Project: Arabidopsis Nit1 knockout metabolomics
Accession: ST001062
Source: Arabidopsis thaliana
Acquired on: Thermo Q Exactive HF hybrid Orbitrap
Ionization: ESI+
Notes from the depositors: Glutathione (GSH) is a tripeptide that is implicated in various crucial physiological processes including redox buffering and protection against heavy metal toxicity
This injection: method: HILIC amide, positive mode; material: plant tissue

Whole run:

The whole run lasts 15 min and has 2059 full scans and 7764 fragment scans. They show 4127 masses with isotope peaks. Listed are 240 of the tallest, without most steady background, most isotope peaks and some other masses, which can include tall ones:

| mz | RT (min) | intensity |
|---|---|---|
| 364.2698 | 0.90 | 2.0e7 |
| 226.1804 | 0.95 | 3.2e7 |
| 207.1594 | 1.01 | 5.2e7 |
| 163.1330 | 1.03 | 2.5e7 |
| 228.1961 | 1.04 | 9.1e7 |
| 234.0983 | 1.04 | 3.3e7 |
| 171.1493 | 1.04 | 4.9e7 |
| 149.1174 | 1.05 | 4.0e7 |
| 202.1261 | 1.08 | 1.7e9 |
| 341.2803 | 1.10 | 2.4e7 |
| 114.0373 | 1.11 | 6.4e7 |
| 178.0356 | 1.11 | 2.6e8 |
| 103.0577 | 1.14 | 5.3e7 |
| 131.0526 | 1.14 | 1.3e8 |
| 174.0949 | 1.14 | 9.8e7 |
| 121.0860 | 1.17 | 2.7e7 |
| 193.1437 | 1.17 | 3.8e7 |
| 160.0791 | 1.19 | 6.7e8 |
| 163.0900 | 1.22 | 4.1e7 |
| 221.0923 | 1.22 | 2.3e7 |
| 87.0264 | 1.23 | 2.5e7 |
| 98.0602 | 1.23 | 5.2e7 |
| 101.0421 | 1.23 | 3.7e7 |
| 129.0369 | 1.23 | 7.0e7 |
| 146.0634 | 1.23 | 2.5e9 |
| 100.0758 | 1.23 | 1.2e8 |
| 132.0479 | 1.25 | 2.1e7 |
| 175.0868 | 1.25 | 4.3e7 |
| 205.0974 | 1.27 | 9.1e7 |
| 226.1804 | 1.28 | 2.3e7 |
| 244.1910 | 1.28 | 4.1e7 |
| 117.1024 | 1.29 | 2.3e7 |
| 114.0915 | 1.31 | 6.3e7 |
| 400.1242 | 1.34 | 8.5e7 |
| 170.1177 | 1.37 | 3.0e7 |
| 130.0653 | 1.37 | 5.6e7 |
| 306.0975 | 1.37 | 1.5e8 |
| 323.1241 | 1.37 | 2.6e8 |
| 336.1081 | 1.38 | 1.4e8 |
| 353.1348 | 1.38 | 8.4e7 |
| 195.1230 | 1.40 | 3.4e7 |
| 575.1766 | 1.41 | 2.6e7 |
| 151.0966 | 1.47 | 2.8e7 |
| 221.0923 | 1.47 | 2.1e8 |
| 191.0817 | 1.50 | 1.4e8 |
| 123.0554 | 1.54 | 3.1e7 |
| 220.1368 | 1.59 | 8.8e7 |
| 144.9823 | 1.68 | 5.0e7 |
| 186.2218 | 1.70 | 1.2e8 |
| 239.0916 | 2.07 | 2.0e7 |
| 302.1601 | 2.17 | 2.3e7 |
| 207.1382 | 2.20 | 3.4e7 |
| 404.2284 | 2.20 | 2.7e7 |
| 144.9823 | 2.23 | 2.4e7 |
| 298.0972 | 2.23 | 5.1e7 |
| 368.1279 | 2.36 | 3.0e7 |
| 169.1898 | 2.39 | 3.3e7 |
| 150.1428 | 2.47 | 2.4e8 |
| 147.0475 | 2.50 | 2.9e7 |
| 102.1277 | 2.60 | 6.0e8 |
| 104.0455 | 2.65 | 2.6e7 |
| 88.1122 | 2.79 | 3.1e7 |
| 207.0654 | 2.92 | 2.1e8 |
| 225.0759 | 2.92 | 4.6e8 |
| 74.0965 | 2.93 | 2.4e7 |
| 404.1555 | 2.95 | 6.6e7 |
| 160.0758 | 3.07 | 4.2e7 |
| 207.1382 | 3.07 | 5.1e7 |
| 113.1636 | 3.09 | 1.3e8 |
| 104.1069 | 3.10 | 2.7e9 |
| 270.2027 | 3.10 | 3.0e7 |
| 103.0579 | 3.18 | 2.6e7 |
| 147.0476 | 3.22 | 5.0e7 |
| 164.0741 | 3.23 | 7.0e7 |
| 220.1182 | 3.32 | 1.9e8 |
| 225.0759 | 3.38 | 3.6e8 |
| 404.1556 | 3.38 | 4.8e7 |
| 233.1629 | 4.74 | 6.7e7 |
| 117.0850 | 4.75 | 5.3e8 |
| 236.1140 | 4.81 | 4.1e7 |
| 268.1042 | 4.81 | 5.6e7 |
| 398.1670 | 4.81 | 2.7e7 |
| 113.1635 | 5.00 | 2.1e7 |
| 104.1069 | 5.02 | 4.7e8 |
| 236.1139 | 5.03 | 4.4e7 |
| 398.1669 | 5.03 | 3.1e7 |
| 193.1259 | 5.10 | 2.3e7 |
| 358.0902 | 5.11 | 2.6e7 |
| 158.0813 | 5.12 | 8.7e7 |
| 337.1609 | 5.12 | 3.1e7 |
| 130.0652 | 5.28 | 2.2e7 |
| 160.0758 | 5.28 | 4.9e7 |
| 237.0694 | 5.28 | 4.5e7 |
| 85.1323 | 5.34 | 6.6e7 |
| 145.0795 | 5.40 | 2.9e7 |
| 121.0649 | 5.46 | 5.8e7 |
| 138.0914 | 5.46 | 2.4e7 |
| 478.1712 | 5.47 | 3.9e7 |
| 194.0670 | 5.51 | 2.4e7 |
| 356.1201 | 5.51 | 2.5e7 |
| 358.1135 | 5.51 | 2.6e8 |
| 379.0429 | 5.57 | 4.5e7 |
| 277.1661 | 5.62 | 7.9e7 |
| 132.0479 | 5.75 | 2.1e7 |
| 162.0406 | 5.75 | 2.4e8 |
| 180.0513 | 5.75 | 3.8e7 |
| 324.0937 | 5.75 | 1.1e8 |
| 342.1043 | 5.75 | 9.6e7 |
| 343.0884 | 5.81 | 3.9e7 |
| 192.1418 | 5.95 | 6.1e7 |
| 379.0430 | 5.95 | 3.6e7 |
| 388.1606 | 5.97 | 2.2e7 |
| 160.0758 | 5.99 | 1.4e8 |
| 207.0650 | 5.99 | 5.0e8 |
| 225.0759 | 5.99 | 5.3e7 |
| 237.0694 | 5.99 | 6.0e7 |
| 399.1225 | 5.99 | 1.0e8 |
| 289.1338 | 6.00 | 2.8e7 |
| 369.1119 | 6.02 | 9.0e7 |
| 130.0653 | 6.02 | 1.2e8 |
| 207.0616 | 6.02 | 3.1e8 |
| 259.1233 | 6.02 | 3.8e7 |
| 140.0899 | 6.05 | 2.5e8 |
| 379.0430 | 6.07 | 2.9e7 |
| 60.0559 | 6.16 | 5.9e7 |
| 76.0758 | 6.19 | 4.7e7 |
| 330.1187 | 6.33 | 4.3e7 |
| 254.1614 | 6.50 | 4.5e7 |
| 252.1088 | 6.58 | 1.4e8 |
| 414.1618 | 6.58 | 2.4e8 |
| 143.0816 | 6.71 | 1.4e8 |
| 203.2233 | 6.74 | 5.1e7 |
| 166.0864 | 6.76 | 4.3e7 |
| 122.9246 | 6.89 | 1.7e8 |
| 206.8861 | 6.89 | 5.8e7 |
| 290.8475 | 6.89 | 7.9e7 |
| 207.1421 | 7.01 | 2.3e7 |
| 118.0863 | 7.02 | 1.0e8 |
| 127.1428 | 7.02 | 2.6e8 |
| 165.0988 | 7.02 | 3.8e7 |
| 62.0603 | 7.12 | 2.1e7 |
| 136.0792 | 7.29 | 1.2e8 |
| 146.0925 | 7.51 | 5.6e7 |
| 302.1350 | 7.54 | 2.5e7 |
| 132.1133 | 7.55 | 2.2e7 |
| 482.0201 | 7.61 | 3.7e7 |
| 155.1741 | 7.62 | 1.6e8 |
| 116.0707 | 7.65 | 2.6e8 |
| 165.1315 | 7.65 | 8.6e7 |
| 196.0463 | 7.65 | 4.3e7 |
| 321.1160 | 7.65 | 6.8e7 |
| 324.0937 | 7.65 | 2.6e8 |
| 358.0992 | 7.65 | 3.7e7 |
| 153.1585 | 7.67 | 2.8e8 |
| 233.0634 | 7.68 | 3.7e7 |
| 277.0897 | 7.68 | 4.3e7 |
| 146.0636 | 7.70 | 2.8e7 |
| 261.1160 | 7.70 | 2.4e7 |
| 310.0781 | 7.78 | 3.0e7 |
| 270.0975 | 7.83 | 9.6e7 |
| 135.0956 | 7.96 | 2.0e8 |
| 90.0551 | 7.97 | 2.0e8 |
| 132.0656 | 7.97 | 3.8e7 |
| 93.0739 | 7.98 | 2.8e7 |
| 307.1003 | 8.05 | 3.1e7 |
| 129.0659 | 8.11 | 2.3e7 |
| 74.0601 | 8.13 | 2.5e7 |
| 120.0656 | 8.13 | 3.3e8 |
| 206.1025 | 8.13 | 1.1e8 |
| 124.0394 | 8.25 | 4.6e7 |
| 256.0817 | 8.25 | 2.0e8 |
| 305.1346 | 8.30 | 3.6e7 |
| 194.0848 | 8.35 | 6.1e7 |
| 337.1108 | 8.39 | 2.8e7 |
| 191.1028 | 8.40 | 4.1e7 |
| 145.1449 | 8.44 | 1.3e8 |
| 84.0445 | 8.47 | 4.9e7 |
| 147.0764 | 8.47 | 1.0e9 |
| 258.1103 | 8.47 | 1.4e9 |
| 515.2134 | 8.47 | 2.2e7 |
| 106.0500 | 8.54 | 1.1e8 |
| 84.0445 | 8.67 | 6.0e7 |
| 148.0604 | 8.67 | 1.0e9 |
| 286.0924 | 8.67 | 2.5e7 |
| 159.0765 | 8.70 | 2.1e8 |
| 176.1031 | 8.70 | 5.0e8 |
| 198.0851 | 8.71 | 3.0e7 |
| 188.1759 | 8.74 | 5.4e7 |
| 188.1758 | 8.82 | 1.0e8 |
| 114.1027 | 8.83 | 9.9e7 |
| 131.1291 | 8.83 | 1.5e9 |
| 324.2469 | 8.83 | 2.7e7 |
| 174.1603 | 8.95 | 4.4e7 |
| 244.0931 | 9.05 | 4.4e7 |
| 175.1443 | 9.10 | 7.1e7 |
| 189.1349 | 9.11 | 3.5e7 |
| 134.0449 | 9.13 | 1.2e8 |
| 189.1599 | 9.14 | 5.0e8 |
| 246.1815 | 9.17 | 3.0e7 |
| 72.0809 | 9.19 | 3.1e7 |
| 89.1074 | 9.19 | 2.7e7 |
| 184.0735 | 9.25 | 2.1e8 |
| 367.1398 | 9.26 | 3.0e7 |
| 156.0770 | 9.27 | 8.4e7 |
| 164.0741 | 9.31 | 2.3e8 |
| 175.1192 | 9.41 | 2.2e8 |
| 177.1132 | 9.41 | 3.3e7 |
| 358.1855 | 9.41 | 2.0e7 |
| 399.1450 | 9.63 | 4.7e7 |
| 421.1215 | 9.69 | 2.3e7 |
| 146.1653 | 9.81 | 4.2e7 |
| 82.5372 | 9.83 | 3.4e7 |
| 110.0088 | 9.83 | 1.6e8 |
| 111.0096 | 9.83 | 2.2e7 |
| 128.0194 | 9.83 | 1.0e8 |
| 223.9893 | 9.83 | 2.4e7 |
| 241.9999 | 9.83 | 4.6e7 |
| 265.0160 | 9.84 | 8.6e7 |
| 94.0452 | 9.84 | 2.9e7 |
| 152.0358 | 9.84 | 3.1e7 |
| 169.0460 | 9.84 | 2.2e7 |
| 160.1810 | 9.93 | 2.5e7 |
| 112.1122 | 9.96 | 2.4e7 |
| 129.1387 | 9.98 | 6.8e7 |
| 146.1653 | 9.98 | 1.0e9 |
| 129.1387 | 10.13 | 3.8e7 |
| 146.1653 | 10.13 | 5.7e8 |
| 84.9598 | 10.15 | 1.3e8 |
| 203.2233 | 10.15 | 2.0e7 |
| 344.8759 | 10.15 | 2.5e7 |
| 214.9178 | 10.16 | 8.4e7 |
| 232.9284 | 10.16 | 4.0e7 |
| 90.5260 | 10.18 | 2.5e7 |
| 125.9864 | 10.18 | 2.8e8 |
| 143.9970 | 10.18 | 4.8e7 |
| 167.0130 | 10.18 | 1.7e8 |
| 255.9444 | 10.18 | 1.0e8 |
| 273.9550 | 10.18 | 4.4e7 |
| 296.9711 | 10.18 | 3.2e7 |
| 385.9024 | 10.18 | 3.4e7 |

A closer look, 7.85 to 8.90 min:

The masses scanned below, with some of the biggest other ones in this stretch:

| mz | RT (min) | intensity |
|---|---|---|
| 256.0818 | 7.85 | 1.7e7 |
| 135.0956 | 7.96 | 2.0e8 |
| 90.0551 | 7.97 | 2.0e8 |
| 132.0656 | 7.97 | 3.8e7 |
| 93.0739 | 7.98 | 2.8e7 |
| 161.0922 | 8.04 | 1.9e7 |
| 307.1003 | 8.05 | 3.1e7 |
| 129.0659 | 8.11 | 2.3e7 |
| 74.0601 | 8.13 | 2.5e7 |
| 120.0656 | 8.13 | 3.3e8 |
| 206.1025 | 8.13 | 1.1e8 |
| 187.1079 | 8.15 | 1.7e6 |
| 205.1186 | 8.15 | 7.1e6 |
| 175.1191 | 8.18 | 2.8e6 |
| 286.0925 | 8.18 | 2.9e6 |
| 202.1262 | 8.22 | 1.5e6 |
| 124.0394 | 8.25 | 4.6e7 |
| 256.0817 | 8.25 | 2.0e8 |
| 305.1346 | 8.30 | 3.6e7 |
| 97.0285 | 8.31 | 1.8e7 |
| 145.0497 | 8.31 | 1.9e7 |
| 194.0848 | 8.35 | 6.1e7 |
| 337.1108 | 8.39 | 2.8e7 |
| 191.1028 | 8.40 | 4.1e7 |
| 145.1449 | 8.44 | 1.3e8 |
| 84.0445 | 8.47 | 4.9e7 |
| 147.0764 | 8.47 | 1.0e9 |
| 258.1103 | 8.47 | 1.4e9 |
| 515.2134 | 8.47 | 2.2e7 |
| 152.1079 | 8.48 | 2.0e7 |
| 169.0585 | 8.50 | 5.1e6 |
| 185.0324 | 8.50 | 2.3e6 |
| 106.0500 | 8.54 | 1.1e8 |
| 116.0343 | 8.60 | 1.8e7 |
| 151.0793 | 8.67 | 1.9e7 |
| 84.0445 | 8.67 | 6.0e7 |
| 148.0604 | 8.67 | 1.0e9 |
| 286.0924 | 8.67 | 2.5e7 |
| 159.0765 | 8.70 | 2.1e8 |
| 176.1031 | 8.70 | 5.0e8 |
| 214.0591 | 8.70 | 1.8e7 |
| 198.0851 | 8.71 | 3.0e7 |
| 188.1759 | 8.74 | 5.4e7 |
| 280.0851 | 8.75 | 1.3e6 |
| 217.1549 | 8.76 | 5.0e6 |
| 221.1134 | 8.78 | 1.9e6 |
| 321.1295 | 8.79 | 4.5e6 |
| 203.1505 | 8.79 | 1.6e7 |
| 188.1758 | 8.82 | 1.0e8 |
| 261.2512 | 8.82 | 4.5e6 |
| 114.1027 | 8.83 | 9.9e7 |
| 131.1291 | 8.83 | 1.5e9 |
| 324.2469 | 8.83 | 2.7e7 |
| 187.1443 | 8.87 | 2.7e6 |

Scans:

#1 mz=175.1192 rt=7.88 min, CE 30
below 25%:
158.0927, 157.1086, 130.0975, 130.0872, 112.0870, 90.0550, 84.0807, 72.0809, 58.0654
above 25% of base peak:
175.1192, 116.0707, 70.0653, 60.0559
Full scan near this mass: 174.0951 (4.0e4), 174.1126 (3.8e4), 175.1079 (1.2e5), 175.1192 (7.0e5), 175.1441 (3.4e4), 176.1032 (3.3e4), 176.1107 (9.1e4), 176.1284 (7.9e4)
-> [M+H]+, C6H14N4O2, NC(N)=NCCCC(N)C(=O)O, Arginine [level 2] No standard was run, so an isomer is possible. Class: Carboxylic acids and derivatives.
Peaks:
- 175.1192 precursor
- 158.0927 C6H12N3O2+ loss of NH3
- 157.1086 C6H13N4O+ loss of H2O
- 130.0975 C5H12N3O+ loss of CH3NO
- 116.0707 C5H10NO2+ (piece *CCCC(N)C(=O)O)
- 112.0870 C5H10N3+ loss of CH5NO2
- 72.0809 C4H10N+
- 70.0653 C4H8N+

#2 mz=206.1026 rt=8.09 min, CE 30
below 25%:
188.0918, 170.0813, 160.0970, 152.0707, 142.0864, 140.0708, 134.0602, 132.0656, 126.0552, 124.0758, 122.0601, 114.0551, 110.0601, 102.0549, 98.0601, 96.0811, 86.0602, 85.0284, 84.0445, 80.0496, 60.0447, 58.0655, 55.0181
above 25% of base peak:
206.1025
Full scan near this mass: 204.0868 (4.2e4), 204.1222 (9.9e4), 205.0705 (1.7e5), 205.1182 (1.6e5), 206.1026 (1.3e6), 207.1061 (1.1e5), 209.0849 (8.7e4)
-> Ion C8H16NO5+, likely [M+H]+ of C8H15NO5; structure open. Class: Carboxylic acids and derivatives.
Peaks:
- 206.1025 precursor
- 188.0918 C8H14NO4+ loss of H2O
- 170.0813 C8H12NO3+ loss of 2 H2O
- 160.0970 C7H14NO3+ loss of CH2O2
- 152.0707 C8H10NO2+ loss of 3 H2O
- 142.0864 C7H12NO2+ loss of CH2O2 + H2O
- 140.0708 C7H10NO2+
- 134.0602 C8H8NO+
- 132.0656 C5H10NO3+ loss of C3H6O2
- 126.0552 C6H8NO2+
- 124.0758 C7H10NO+
- 122.0601 C7H8NO+
- 114.0551 C5H8NO2+ loss of C3H8O3
- 110.0601 C6H8NO+
- 102.0549 C4H8NO2+
- 98.0601 C5H8NO+
- 96.0811 C6H10N+
- 86.0602 C4H8NO+
- 85.0284 C4H5O2+
- 84.0445 C4H6NO+
- 80.0496 C5H6N+
- 60.0447 C2H6NO+
- 58.0655 C3H8N+
- 55.0181 C3H3O+

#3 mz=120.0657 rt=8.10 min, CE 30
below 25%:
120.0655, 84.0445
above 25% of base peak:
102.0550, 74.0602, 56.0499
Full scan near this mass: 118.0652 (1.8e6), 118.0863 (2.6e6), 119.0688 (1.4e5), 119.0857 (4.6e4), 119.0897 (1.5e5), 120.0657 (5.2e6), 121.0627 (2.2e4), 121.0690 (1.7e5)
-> Ion formula C4H10NO3+; adduct and structure open. Class: Carboxylic acids and derivatives.
Peaks:
- 120.0655 precursor
- 102.0550 C4H8NO2+ loss of H2O
- 84.0445 C4H6NO+ loss of 2 H2O
- 74.0602 C3H8NO+ loss of CH2O2
- 56.0499 C3H6N+ loss of CH2O2 + H2O

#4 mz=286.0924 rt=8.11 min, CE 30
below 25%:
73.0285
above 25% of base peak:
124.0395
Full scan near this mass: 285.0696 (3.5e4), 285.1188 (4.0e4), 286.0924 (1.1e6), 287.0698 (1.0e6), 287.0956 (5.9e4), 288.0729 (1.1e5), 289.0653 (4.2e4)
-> Ion formula C12H16NO7+; adduct and structure open.
Structure candidates for C12H16NO7 [M]+, most likely first:
- N-Glucosylnicotinate, O=C(O)c1ccc[n+](C2OC(CO)C(O)C(O)C2O)c1: 0.42
- O=CC(O)C(O)C(O)C(O)C[n+]1cccc(C(=O)O)c1 (in silico): 0.04
- none of these: 0.54
Peaks:
- 124.0395 C6H6NO2+
- 73.0285 C3H5O2+

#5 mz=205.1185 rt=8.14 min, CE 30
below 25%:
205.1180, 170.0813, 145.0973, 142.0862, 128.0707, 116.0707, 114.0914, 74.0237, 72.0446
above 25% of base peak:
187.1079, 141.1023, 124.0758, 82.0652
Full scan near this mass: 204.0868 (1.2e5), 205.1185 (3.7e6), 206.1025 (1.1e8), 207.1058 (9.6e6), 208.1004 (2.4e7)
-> Ion C8H17N2O4+, likely [M+H]+ of C8H16N2O4; structure open. Class: Carboxylic acids and derivatives.
Structure candidates for C8H16N2O4 [M+H]+, most likely first:
- CC(=O)NCCC(O)CC(N)C(=O)O (in silico): 0.16
- N6-Acetyl-5S-hydroxy-lysine, CC(=O)NCC(O)CCC(N)C(=O)O: 0.10
- none of these: 0.74
Peaks:
- 205.1180 precursor
- 187.1079 C8H15N2O3+ loss of H2O
- 170.0813 C8H12NO3+ loss of H2O + NH3
- 142.0862 C7H12NO2+ loss of CH5NO2
- 141.1023 C7H13N2O+ loss of CH2O2 + H2O
- 128.0707 C6H10NO2+ loss of C2H7NO2
- 124.0758 C7H10NO+
- 116.0707 C5H10NO2+ loss of C3H7NO2
- 114.0914 C6H12NO+ loss of C2H5NO3
- 82.0652 C5H8N+
- 74.0237 C2H4NO2+
- 72.0446 C3H6NO+

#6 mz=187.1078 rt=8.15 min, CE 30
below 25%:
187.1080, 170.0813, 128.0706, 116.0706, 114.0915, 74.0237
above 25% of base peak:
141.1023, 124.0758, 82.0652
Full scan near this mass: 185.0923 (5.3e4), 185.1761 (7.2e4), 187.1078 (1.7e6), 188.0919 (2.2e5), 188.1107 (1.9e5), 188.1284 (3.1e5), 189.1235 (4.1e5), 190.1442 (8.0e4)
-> Comes out with scan 5, and together they fit one molecule, C8H16N2O4, as [M+H]+ there and [M+H-H2O]+ here. So this ion is probably C8H15N2O3+.
Peaks:
- 187.1080 precursor
- 170.0813 C8H12NO3+ loss of NH3
- 141.1023 C7H13N2O+ loss of CH2O2
- 128.0706 C6H10NO2+ loss of C2H5NO
- 124.0758 C7H10NO+ loss of CH5NO2
- 116.0706 C5H10NO2+ loss of C3H5NO
- 82.0652 C5H8N+

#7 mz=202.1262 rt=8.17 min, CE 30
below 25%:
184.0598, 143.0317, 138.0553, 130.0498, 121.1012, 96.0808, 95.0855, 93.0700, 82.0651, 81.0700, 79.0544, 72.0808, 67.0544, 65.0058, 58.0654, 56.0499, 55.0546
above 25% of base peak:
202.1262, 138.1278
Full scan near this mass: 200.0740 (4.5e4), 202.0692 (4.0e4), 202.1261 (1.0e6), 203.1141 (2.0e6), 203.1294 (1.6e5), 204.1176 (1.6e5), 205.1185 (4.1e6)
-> Level 3: C10H19NOS | [M+H]+ | 9-methanesulfinylnonanenitrile or isomer | C(C#N)CCCCCCCS(C)=O. Belongs to Organosulfur compounds / Sulfoxides.
Peaks:
- 202.1262 precursor
- 138.1278 C9H16N+ loss of CH4OS
- 121.1012 C9H13+
- 96.0808 C6H10N+
- 95.0855 C7H11+
- 93.0700 C7H9+
- 82.0651 C5H8N+
- 81.0700 C6H9+
- 79.0544 C6H7+

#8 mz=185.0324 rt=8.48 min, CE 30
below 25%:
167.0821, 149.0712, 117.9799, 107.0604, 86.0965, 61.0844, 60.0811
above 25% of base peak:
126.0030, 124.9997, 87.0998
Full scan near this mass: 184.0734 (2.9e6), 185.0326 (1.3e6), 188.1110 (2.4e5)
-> No confident match or formula.

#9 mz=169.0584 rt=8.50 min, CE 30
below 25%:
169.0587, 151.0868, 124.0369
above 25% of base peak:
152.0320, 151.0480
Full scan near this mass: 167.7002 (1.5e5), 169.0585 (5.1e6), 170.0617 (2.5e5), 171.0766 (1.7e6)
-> Best structure, with high confidence: Glutamine, NC(=O)CCC(N)C(=O)O (C5H10N2O3, [M+Na]+). Class: Carboxylic acids and derivatives.
Structure candidates for C5H10N2O3 [M+Na]+, most likely first:
- Glutamine, NC(=O)CCC(N)C(=O)O: 0.94
- none of these: 0.06
Peaks:
- 169.0587 precursor
- 152.0320 C5H7NNaO3+ loss of NH3
- 151.0480 C5H8N2NaO2+ loss of H2O
- 124.0369 C4H7NNaO2+ loss of CH3NO

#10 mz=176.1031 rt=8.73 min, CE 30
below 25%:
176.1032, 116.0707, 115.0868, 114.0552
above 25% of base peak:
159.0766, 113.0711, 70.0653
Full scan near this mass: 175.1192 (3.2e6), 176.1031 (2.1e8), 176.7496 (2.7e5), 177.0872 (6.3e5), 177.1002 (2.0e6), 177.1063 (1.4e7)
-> [M+H]+ of Citrulline (C6H13N3O3); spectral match. NC(=O)NCCCC(N)C(=O)O. Class: Organic acids and derivatives / Carboxylic acids and derivatives.
Peaks:
- 176.1032 precursor
- 159.0766 C6H11N2O3+ loss of NH3
- 116.0707 C5H10NO2+ (piece *CCCC(N)C(=O)O)
- 115.0868 C5H11N2O+ loss of CH3NO2
- 114.0552 C5H8NO2+ loss of CH6N2O
- 113.0711 C5H9N2O+ loss of CH5NO2
- 70.0653 C4H8N+

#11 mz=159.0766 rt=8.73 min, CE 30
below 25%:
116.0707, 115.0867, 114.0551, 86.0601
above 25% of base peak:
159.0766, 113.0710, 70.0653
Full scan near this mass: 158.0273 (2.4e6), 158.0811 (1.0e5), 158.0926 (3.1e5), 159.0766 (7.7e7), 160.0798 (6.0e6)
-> Appears at about the same time as scan 10, and the two masses fit one molecule, C6H13N3O3, as [M+H]+ there and [M+H-NH3]+ here. So this ion is probably C6H11N2O3+.
Peaks:
- 159.0766 precursor
- 116.0707 C5H10NO2+ loss of HNCO
- 115.0867 C5H11N2O+ loss of CO2
- 114.0551 C5H8NO2+ loss of CH3NO
- 113.0710 C5H9N2O+ loss of CH2O2
- 70.0653 C4H8N+ loss of C2H3NO3

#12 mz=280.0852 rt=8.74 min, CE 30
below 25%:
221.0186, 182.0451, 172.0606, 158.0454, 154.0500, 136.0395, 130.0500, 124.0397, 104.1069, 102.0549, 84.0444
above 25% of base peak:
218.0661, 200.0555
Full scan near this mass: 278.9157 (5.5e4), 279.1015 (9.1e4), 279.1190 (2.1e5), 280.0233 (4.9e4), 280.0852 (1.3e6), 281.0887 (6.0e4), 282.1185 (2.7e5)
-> Tentative composition C10H18NO6S+.
Peaks:
- 218.0661 C8H12NO6+ loss of C2H6S
- 200.0555 C8H10NO5+
- 182.0451 C8H8NO4+
- 154.0500 C7H8NO3+
- 136.0395 C7H6NO2+
- 130.0500 C5H8NO3+
- 104.1069 C5H14NO+
- 84.0444 C4H6NO+

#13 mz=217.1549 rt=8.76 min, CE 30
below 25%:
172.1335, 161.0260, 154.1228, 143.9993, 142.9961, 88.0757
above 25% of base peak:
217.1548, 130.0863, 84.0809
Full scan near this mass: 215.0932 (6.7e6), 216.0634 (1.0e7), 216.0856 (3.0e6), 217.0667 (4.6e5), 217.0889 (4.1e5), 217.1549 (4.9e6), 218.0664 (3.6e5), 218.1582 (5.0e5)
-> Ion C10H21N2O3+, likely [M+H]+ of C10H20N2O3; structure open. Class: Carboxylic acids and derivatives.
Structure candidates for C10H20N2O3 [M+H]+, most likely first:
- 2-amino-6-morpholin-4-ylhexanoic acid, NC(CCCCN1CCOCC1)C(=O)O: 0.06
- NC(CCCCNCCCC=O)C(=O)O (in silico): 0.04
- none of these: 0.90
Peaks:
- 217.1548 precursor
- 172.1335 C9H18NO2+ loss of CH3NO
- 154.1228 C9H16NO+ loss of CH5NO2
- 130.0863 C6H12NO2+ loss of C4H9NO
- 88.0757 C4H10NO+
- 84.0809 C5H10N+

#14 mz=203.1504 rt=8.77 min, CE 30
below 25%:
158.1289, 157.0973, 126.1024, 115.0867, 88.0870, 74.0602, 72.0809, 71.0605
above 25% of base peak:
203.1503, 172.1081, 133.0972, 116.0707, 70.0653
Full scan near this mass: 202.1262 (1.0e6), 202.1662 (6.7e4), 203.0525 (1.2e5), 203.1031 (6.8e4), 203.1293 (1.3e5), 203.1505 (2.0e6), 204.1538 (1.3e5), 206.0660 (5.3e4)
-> Putatively Symmetric dimethylarginine (C8H18N4O2, [M+H]+): CN=C(NC)NCCCC(N)C(=O)O The spectrum does not separate it from N,N-dimethylarginine (CN(C)C(=N)NCCCC(N)C(=O)O). (Organic acids and derivatives > Carboxylic acids and derivatives).
Peaks:
- 203.1503 precursor
- 172.1081 C7H14N3O2+ loss of CH5N
- 158.1289 C7H16N3O+ loss of CH3NO
- 133.0972 C5H13N2O2+ loss of C3H6N2
- 126.1024 C6H12N3+ loss of C2H7NO2
- 116.0707 C5H10NO2+ loss of C3H9N3
- 115.0867 C5H11N2O+ loss of C3H8N2O
- 88.0870 C3H10N3+
- 72.0809 C4H10N+
- 71.0605 C3H7N2+
- 70.0653 C4H8N+

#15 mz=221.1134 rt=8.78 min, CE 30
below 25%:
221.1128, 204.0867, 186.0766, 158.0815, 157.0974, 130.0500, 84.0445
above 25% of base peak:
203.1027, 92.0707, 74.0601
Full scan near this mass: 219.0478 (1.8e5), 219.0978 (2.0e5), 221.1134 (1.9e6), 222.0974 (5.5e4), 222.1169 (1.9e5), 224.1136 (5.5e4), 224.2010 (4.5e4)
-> Ion C8H17N2O5+, likely [M+H]+ of C8H16N2O5; structure open. Class: Carboxylic acids and derivatives.
Structure candidates for C8H16N2O5 [M+H]+, most likely first:
- CC(NC(=O)CCC(N)C(=O)O)C(O)O (in silico): 0.14
- NC(CCC(=O)NC(CO)CO)C(=O)O (in silico): 0.07
- none of these: 0.79
Peaks:
- 221.1128 precursor
- 204.0867 C8H14NO5+ loss of NH3
- 203.1027 C8H15N2O4+ loss of H2O
- 158.0815 C7H12NO3+ loss of CH5NO2
- 157.0974 C7H13N2O2+ loss of CH2O2 + H2O
- 130.0500 C5H8NO3+ loss of C3H9NO2
- 92.0707 C3H10NO2+
- 84.0445 C4H6NO+
- 74.0601 C3H8NO+

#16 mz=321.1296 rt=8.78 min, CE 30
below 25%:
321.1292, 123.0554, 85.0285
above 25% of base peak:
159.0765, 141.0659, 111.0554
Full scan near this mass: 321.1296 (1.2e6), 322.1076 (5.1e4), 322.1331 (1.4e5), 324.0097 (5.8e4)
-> Ion C12H21N2O8+, likely [M+H]+ of C12H20N2O8; structure open.
Peaks:
- 321.1292 precursor
- 159.0765 C6H11N2O3+
- 141.0659 C6H9N2O2+
- 123.0554 C6H7N2O+
- 111.0554 C5H7N2O+
- 85.0285 C4H5O2+

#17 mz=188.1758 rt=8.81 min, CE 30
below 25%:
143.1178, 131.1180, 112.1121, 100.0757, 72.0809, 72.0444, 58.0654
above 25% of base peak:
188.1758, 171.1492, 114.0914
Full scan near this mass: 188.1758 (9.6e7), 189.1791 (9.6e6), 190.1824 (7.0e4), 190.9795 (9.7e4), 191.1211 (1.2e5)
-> Neutral formula C9H21N3O ([M+H]+); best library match N8-Acetylspermidine, SMILES C(CCCNCCCN)N=C(C)O. (Organic acids and derivatives > Carboximidic acids and derivatives).
Peaks:
- 188.1758 precursor
- 171.1492 C9H19N2O+ loss of NH3
- 143.1178 C7H15N2O+ loss of C2H7N
- 131.1180 C6H15N2O+ (piece *NCCCCN=C(C)O)
- 114.0914 C6H12NO+ (piece *CCCCN=C(C)O)
- 112.1121 C7H14N+ loss of C2H8N2O
- 100.0757 C5H10NO+ (piece *CCCN=C(C)O)
- 72.0809 C4H10N+
- 72.0444 C3H6NO+
- 58.0654 C3H8N+

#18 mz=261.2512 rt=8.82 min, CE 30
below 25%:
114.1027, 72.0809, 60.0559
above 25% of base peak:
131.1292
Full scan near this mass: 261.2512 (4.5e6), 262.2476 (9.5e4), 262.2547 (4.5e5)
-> Ion formula C10H29N8+; adduct and structure open. Class: Organonitrogen compounds.
Peaks:
- 131.1292 C5H15N4+
- 114.1027 C5H12N3+
- 72.0809 C4H10N+

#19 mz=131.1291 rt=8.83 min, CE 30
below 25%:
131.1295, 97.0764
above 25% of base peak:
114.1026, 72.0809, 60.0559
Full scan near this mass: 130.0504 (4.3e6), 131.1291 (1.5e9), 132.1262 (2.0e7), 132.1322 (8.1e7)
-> Ion formula C5H15N4+; adduct and structure open. Class: Organonitrogen compounds. Possibly formed in the source.
Peaks:
- 131.1295 precursor
- 114.1026 C5H12N3+ loss of NH3
- 72.0809 C4H10N+ loss of CH5N3

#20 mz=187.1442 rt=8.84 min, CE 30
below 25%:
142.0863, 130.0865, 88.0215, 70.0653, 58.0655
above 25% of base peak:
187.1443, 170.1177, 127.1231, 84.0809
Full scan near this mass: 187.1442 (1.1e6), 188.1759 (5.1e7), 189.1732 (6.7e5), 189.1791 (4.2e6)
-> Ion C9H19N2O2+, likely [M+H]+ of C9H18N2O2; structure open.
Structure candidates for C9H18N2O2 [M+H]+, most likely first:
- 2-[1-(3-aminopropyl)pyrrolidin-2-yl]acetic acid, NCCCN1CCCC1CC(=O)O: 0.44
- none of these: 0.56
Peaks:
- 187.1443 precursor
- 170.1177 C9H16NO2+ loss of NH3
- 142.0863 C7H12NO2+ loss of C2H7N
- 130.0865 C6H12NO2+ loss of C3H7N
- 127.1231 C7H15N2+ loss of C2H4O2
- 84.0809 C5H10N+
- 70.0653 C4H8N+
- 58.0655 C3H8N+

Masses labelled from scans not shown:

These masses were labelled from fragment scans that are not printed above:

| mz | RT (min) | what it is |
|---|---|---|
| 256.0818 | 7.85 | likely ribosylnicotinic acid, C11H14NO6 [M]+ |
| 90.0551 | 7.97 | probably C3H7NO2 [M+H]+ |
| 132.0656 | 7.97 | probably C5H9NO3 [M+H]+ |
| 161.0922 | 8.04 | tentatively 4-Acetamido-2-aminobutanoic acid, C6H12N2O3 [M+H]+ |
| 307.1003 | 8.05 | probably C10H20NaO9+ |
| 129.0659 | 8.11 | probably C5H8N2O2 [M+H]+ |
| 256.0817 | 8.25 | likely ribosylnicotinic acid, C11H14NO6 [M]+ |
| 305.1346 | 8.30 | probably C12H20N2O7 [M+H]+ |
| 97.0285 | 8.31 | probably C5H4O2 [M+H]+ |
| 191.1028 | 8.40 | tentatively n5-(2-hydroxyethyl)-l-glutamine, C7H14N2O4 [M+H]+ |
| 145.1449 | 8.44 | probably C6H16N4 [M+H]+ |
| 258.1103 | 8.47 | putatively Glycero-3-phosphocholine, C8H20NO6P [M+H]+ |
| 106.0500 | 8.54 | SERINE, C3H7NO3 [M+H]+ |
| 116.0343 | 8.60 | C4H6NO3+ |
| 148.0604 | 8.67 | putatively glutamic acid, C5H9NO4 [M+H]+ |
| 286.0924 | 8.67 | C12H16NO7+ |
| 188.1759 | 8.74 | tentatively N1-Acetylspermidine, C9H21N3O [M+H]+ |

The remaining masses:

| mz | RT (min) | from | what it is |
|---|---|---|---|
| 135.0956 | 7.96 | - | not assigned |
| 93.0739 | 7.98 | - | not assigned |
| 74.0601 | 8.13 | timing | probably an in-source fragment of the molecule that gives 120.0656 (C4H10NO3+) |
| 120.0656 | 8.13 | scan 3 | C4H10NO3+ |
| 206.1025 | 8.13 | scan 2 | probably C8H15NO5 [M+H]+ |
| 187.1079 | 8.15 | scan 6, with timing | probably [M+H-H2O]+ of the molecule that gives 205.1186 (C8H16N2O4) |
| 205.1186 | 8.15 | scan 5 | probably C8H16N2O4 [M+H]+ |
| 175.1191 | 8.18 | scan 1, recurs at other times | putatively Arginine, C6H14N4O2 [M+H]+ (perhaps background, or a peak's tail) |
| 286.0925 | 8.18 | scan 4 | C12H16NO7+ |
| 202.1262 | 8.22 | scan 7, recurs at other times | tentatively 9-methanesulfinylnonanenitrile or an isomer, C10H19NOS [M+H]+ (perhaps background, or a peak's tail) |
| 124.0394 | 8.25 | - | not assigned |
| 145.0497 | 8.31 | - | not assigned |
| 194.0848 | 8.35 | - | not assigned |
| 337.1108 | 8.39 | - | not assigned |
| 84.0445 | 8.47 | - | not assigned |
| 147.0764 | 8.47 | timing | probably [M+H]+ of the molecule that gives 169.0585 (Glutamine) |
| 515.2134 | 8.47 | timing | probably [2M+H]+ of the molecule that gives 258.1103 (putatively Glycero-3-phosphocholine) |
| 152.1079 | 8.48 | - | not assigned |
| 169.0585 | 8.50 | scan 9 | Glutamine, C5H10N2O3 [M+Na]+ |
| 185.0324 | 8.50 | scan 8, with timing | probably [M+K]+ of the molecule that gives 169.0585 (Glutamine) |
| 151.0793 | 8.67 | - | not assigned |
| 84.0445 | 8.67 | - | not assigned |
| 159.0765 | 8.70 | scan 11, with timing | probably [M+H-NH3]+ of the molecule that gives 176.1031 (putatively Citrulline) |
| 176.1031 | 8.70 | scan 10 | putatively Citrulline, C6H13N3O3 [M+H]+ |
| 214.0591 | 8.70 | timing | probably [M+K]+ of the molecule that gives 176.1031 (putatively Citrulline) |
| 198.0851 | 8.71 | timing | probably [M+Na]+ of the molecule that gives 176.1031 (putatively Citrulline) |
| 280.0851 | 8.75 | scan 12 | tentatively C10H18NO6S+ |
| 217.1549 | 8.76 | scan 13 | probably C10H20N2O3 [M+H]+ |
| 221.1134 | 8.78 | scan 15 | probably C8H16N2O5 [M+H]+ |
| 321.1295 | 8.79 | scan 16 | probably C12H20N2O8 [M+H]+ |
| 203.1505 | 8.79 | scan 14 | putatively Symmetric dimethylarginine or an isomer, C8H18N4O2 [M+H]+ |
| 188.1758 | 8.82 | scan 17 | putatively N8-Acetylspermidine, C9H21N3O [M+H]+ |
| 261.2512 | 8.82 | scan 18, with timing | probably [2M+H]+ of the molecule that gives 131.1291 (C5H14N4) |
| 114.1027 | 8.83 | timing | probably [M+H-NH3]+ of the molecule that gives 131.1291 (C5H14N4) |
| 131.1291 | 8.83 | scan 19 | C5H15N4+, which with 261.2512 and 114.1027 fits [M+H]+ of C5H14N4 |
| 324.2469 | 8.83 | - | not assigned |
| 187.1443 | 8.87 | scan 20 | probably C9H18N2O2 [M+H]+ |

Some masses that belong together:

- At 8.15 min, 2 masses probably come from one molecule, C8H16N2O4: 205.1186 [M+H]+ and 187.1079 [M+H-H2O]+.
- At 8.47 min, 2 masses probably come from one molecule, putatively Glycero-3-phosphocholine (C8H20NO6P): 258.1103 [M+H]+ and 515.2134 [2M+H]+.
- At 8.50 min, 3 masses probably come from one molecule, Glutamine (C5H10N2O3): 169.0585 [M+Na]+, 147.0764 [M+H]+ and 185.0324 [M+K]+.
- At 8.70 min, 4 masses probably come from one molecule, putatively Citrulline (C6H13N3O3): 176.1031 [M+H]+, 198.0851 [M+Na]+, 214.0591 [M+K]+ and 159.0765 [M+H-NH3]+.
- At 8.83 min, 3 masses probably come from one molecule, C5H14N4: 131.1291 [M+H]+, 261.2512 [2M+H]+ and 114.1027 [M+H-NH3]+.